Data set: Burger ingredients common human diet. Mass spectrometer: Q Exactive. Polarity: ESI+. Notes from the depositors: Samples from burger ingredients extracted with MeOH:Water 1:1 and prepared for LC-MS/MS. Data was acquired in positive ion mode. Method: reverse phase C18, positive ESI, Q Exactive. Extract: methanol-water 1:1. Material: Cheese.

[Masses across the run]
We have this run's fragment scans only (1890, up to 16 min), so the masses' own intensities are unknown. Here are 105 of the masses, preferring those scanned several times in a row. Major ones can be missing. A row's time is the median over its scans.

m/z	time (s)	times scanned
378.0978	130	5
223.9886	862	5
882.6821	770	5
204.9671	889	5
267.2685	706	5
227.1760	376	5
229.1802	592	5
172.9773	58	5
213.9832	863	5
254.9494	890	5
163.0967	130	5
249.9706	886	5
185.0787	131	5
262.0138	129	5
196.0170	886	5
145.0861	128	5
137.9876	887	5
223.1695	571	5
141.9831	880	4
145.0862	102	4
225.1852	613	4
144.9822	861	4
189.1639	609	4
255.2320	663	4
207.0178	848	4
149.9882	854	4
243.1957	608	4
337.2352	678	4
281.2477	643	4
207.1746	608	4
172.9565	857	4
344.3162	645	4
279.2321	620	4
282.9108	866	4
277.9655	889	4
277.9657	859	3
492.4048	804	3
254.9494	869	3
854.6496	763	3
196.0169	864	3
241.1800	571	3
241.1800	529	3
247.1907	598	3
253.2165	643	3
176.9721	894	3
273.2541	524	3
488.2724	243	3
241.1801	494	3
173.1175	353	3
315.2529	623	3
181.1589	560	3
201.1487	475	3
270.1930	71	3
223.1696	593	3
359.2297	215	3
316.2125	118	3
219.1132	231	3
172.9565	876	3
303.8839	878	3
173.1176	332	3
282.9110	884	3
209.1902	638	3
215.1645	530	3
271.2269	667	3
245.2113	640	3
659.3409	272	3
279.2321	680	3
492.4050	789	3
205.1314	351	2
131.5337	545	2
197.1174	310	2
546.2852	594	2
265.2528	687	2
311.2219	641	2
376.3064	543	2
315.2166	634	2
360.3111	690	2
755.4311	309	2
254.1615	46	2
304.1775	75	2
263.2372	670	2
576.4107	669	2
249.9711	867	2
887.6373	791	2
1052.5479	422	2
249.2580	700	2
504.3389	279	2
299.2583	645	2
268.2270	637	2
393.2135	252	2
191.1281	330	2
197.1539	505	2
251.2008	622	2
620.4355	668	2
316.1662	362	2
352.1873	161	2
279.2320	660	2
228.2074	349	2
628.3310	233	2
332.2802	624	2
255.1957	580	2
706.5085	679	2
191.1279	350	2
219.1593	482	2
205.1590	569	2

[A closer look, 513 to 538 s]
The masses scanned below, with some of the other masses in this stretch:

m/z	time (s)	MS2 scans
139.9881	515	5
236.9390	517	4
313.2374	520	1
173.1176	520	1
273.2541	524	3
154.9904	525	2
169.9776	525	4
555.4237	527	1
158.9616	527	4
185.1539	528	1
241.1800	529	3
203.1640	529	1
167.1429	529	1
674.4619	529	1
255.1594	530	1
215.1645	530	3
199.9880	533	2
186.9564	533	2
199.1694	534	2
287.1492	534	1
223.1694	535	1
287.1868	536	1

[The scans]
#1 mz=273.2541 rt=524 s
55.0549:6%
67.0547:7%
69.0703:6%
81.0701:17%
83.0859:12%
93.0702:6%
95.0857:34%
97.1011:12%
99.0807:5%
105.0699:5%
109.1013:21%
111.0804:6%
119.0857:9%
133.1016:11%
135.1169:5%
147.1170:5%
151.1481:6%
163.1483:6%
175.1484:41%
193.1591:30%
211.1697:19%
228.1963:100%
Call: Losses from the precursor: C2H7N to 228.1963. Fragments with one fitting formula: 151.1481 C11H19+, 109.1013 C8H13+, 97.1011 C7H13+, 95.0857 C7H11+, 83.0859 C6H11+, 81.0701 C6H9+, 69.0703 C5H9+, 67.0547 C5H7+, 55.0549 C4H7+. Formula candidates: C15H33N2O2+, score 0.17. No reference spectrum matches.

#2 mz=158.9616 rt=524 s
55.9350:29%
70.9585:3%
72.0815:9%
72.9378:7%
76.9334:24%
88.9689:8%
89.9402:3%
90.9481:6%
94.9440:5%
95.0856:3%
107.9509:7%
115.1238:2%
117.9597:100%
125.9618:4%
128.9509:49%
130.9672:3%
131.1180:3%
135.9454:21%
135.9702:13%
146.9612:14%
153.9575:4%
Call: Reads as salt cluster ion. Estimated probability 0.80.

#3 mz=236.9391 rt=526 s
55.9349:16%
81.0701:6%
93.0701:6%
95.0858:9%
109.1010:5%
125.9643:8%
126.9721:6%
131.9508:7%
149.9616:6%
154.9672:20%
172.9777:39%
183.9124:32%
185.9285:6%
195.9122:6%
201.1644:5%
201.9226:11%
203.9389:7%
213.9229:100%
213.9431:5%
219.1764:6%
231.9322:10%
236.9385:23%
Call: Reads as inorganic or metal-containing ion. Estimated probability 0.80.

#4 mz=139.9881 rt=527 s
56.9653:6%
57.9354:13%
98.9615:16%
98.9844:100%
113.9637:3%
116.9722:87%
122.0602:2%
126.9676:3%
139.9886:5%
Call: Reads as inorganic or metal-containing ion. Estimated probability 0.80.

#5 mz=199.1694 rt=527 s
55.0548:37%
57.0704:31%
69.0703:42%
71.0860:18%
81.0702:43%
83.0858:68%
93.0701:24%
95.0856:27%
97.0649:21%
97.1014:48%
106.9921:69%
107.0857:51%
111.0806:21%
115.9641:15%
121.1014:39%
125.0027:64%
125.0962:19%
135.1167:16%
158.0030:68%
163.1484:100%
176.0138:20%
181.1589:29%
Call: Ion formula C12H23O2+; adduct and structure open. Estimated probability 1.00.
Peak assignments:
181.1589 = C12H21O+ (loss of H2O)
163.1484 = C12H19+ (loss of 2 H2O)
135.1167 = C10H15+
125.0962 = C8H13O+ (loss of C4H10O)
121.1014 = C9H13+
111.0806 = C7H11O+ (loss of C5H12O)
107.0857 = C8H11+
97.1014 = C7H13+
97.0649 = C6H9O+
95.0856 = C7H11+
93.0701 = C7H9+
83.0858 = C6H11+
81.0702 = C6H9+
71.0860 = C5H11+
69.0703 = C5H9+
57.0704 = C4H9+
55.0548 = C4H7+

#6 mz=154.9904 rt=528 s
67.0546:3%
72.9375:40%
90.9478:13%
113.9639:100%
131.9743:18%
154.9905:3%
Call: Reads as inorganic or metal-containing ion. Estimated probability 0.80.

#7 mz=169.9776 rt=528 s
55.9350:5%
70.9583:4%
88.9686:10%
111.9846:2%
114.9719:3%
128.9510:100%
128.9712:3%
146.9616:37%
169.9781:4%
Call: Reads as inorganic or metal-containing ion. Estimated probability 0.80.

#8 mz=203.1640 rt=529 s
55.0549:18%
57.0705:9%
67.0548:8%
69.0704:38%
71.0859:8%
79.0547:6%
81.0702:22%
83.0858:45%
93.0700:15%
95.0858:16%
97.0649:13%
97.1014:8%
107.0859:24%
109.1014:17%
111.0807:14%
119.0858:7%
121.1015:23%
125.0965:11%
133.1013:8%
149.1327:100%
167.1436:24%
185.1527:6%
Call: Level 3: related to the [M+H]+ ion of 12-Hydroxy lauric acid, O=C(O)CCCCCCCCCCCO, with -CH2 (-14.0157 Da). Likely C11H22O3, observed as [M+H]+. Probably one CH2 fewer (demethylated form or lower homolog); the site is not known. The link is tentative.
Peak assignments:
167.1436 = C11H19O+ (loss of 2 H2O)
149.1327 = C11H17+ (loss of 3 H2O)
125.0965 = C8H13O+
121.1015 = C9H13+
111.0807 = C7H11O+
109.1014 = C8H13+
107.0859 = C8H11+
97.1014 = C7H13+
97.0649 = C6H9O+
95.0858 = C7H11+
93.0700 = C7H9+
83.0858 = C6H11+
81.0702 = C6H9+
79.0547 = C6H7+
71.0859 = C5H11+
69.0704 = C5H9+
67.0548 = C5H7+
57.0705 = C4H9+
55.0549 = C4H7+

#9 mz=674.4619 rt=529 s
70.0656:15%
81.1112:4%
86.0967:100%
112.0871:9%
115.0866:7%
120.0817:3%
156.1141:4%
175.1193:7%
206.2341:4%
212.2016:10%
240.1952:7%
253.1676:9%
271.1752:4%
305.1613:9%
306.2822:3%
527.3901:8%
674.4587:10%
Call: Fragments with one fitting formula: 115.0866 C5H11N2O+, 112.0871 C5H10N3+, 86.0967 C5H12N+, 70.0656 C4H8N+. Possible markers: 86.0967 (leucine or isoleucine immonium), 70.0656 (proline immonium). No confident formula. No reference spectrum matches.

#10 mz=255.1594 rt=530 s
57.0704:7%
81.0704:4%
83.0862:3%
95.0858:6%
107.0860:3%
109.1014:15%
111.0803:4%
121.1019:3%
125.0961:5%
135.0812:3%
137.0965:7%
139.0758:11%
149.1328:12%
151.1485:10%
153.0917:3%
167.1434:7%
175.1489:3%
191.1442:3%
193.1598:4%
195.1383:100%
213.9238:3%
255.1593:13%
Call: Ion formula C14H23O4+; adduct and structure open. Estimated probability 0.99.
Peak assignments:
255.1593 = precursor
195.1383 = C12H19O2+ (loss of C2H4O2)
167.1434 = C11H19O+ (loss of C3H4O3)
151.1485 = C11H19+
149.1328 = C11H17+
139.0758 = C8H11O2+
137.0965 = C9H13O+
125.0961 = C8H13O+
111.0803 = C7H11O+
109.1014 = C8H13+
95.0858 = C7H11+
57.0704 = C4H9+

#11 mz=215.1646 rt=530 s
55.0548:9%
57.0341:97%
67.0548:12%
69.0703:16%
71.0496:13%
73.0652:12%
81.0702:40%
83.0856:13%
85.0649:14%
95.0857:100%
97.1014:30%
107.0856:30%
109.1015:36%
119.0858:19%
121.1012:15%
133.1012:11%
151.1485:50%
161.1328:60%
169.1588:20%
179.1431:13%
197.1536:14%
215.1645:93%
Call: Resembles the [M+H]+ spectrum of 10-Hydroxydecanoic acid (O=C(O)CCCCCCCCCO, m/z 189.1485); the precursor differs by +C2H2. So [M+H]+ of C12H22O3. The formula is firmer than the structure.
Peak assignments:
215.1645 = precursor
179.1431 = C12H19O+ (loss of 2 H2O)
161.1328 = C12H17+ (loss of 3 H2O)
133.1012 = C10H13+
121.1012 = C9H13+
119.0858 = C9H11+
109.1015 = C8H13+
107.0856 = C8H11+
97.1014 = C7H13+
95.0857 = C7H11+
85.0649 = C5H9O+
83.0856 = C6H11+
81.0702 = C6H9+
71.0496 = C4H7O+
69.0703 = C5H9+
67.0548 = C5H7+
57.0341 = C3H5O+
55.0548 = C4H7+

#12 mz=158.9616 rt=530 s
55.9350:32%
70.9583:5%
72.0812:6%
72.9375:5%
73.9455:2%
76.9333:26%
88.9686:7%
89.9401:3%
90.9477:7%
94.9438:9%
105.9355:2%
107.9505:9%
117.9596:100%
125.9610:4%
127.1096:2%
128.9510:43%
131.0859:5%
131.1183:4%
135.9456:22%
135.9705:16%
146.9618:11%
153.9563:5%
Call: Reads as salt cluster ion. Estimated probability 0.80.

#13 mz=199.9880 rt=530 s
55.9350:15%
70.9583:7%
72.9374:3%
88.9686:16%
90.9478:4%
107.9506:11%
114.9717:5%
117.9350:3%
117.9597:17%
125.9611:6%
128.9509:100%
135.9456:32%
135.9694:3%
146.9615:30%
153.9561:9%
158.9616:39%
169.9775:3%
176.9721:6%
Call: Reads as inorganic or metal-containing ion. Estimated probability 0.80.

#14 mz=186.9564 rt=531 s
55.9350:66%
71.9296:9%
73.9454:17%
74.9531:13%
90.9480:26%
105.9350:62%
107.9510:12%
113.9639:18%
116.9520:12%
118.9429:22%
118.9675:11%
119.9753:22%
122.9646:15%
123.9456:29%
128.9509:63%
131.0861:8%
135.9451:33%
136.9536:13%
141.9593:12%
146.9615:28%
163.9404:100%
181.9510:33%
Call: Reads as inorganic or metal-containing ion. Estimated probability 0.80.

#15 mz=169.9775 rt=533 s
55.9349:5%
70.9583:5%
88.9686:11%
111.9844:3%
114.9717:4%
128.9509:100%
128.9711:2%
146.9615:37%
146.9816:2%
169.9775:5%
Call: Reads as inorganic or metal-containing ion. Estimated probability 0.80.

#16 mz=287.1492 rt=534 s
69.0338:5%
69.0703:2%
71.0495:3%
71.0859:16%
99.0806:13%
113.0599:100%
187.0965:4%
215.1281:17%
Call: Tentatively C=C(C)C(=O)OCCOCCOCCOC(=O)C(=C)C (C14H22O6, [M+H]+). Estimated probability 0.65.
Chance of each structure for C14H22O6 [M+H]+:
C=C(C)C(=O)OCCOCCOCCOC(=O)C(=C)C, p=0.65
not listed, p=0.35
Peak assignments:
215.1281 = C11H19O4+ (loss of C3H4O2)
113.0599 = C6H9O2+
99.0806 = C6H11O+
71.0859 = C5H11+
69.0338 = C4H5O+

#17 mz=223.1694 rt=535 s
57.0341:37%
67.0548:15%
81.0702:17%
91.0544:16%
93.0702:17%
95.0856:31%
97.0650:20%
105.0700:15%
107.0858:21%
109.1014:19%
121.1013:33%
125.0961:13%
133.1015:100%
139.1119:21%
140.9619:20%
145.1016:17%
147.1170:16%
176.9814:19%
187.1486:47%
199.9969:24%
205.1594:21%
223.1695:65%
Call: C14H23O2+; most likely C14H22O2 as [M+H]+. No structure assigned. Estimated probability 0.81.
Peak assignments:
223.1695 = precursor
205.1594 = C14H21O+ (loss of H2O)
187.1486 = C14H19+ (loss of 2 H2O)
147.1170 = C11H15+ (loss of C3H8O2)
145.1016 = C11H13+
139.1119 = C9H15O+ (loss of C5H8O)
133.1015 = C10H13+ (loss of C4H10O2)
125.0961 = C8H13O+ (loss of C6H10O)
121.1013 = C9H13+
109.1014 = C8H13+
107.0858 = C8H11+
105.0700 = C8H9+
97.0650 = C6H9O+
95.0856 = C7H11+
93.0702 = C7H9+
91.0544 = C7H7+
81.0702 = C6H9+
67.0548 = C5H7+
57.0341 = C3H5O+

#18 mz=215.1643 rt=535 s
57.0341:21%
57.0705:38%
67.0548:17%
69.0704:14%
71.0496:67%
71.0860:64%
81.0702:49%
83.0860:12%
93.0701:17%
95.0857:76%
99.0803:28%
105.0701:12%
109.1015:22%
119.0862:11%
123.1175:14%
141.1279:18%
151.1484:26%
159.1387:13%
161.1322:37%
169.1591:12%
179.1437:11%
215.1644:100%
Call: A weak lead: MG 9:0, C12H24O4, [M+H-H2O]+. Estimated probability 0.65.
Peak assignments:
215.1644 = precursor
179.1437 = C12H19O+ (loss of 2 H2O)
169.1591 = C11H21O+ (loss of CH2O2)
161.1322 = C12H17+ (loss of 3 H2O)
159.1387 = C9H19O2+ (loss of C3H4O)
151.1484 = C11H19+ (loss of CH2O2 + H2O)
141.1279 = C9H17O+ (loss of C3H6O2)
123.1175 = C9H15+ (loss of C3H8O3)
119.0862 = C9H11+
109.1015 = C8H13+
105.0701 = C8H9+
99.0803 = C6H11O+
95.0857 = C7H11+
93.0701 = C7H9+
83.0860 = C6H11+
81.0702 = C6H9+
71.0860 = C5H11+
71.0496 = C4H7O+
69.0704 = C5H9+
67.0548 = C5H7+
57.0705 = C4H9+
57.0341 = C3H5O+

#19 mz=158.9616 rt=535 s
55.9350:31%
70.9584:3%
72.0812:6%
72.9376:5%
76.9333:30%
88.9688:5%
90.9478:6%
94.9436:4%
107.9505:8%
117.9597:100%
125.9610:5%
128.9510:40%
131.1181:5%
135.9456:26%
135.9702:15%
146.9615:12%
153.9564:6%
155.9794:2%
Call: Reads as salt cluster ion. Estimated probability 0.80.

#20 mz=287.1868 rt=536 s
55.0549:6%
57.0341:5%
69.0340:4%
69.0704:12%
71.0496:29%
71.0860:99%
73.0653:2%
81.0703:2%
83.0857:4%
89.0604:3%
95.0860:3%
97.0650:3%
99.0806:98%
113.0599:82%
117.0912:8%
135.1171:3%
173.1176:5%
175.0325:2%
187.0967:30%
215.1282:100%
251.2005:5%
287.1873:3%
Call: Fragments with one fitting formula: 117.0912 C6H13O2+, 113.0599 C6H9O2+, 99.0806 C6H11O+, 71.0860 C5H11+, 71.0496 C4H7O+, 69.0704 C5H9+, 57.0341 C3H5O+, 55.0549 C4H7+. No confident formula. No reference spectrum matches.

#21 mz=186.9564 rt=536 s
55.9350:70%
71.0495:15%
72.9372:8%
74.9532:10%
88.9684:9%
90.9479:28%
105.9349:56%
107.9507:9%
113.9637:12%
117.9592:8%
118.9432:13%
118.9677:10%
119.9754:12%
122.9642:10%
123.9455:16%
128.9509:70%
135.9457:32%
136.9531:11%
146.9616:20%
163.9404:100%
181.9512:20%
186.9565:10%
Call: Reads as inorganic or metal-containing ion. Estimated probability 0.80.

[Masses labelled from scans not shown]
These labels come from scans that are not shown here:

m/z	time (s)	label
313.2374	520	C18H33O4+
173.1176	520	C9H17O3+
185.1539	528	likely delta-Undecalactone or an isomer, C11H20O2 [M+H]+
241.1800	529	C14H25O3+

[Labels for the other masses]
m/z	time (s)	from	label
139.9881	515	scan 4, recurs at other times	probably an inorganic or metal-containing ion (perhaps background, or a peak's tail)
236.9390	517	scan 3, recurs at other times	probably an inorganic or metal-containing ion (perhaps background, or a peak's tail)
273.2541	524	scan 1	unlabelled
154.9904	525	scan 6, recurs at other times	probably an inorganic or metal-containing ion (perhaps background, or a peak's tail)
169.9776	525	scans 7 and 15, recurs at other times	probably an inorganic or metal-containing ion (perhaps background, or a peak's tail)
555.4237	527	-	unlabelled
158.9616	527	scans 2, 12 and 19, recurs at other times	probably a salt cluster ion (perhaps background, or a peak's tail)
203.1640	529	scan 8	probably C11H22O3 [M+H]+
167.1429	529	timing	probably [M+H-H2O]+ of the molecule that gives 185.1539 (likely delta-Undecalactone or an isomer)
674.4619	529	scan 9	unlabelled
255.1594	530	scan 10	C14H23O4+
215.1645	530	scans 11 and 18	tentatively MG 9:0, C12H24O4 [M+H-H2O]+
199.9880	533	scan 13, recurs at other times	probably an inorganic or metal-containing ion (perhaps background, or a peak's tail)
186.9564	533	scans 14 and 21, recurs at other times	probably an inorganic or metal-containing ion (perhaps background, or a peak's tail)
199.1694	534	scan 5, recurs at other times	C12H23O2+ (perhaps background, or a peak's tail)
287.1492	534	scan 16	tentatively C=C(C)C(=O)OCCOCCOCCOC(=O)C(=C)C, C14H22O6 [M+H]+, usually a lab contaminant
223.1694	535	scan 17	probably C14H22O2 [M+H]+
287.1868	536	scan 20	unlabelled

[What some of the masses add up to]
- At 528 s, 2 masses probably come from one molecule, likely delta-Undecalactone or an isomer (C11H20O2): 185.1539 [M+H]+ and 167.1429 [M+H-H2O]+.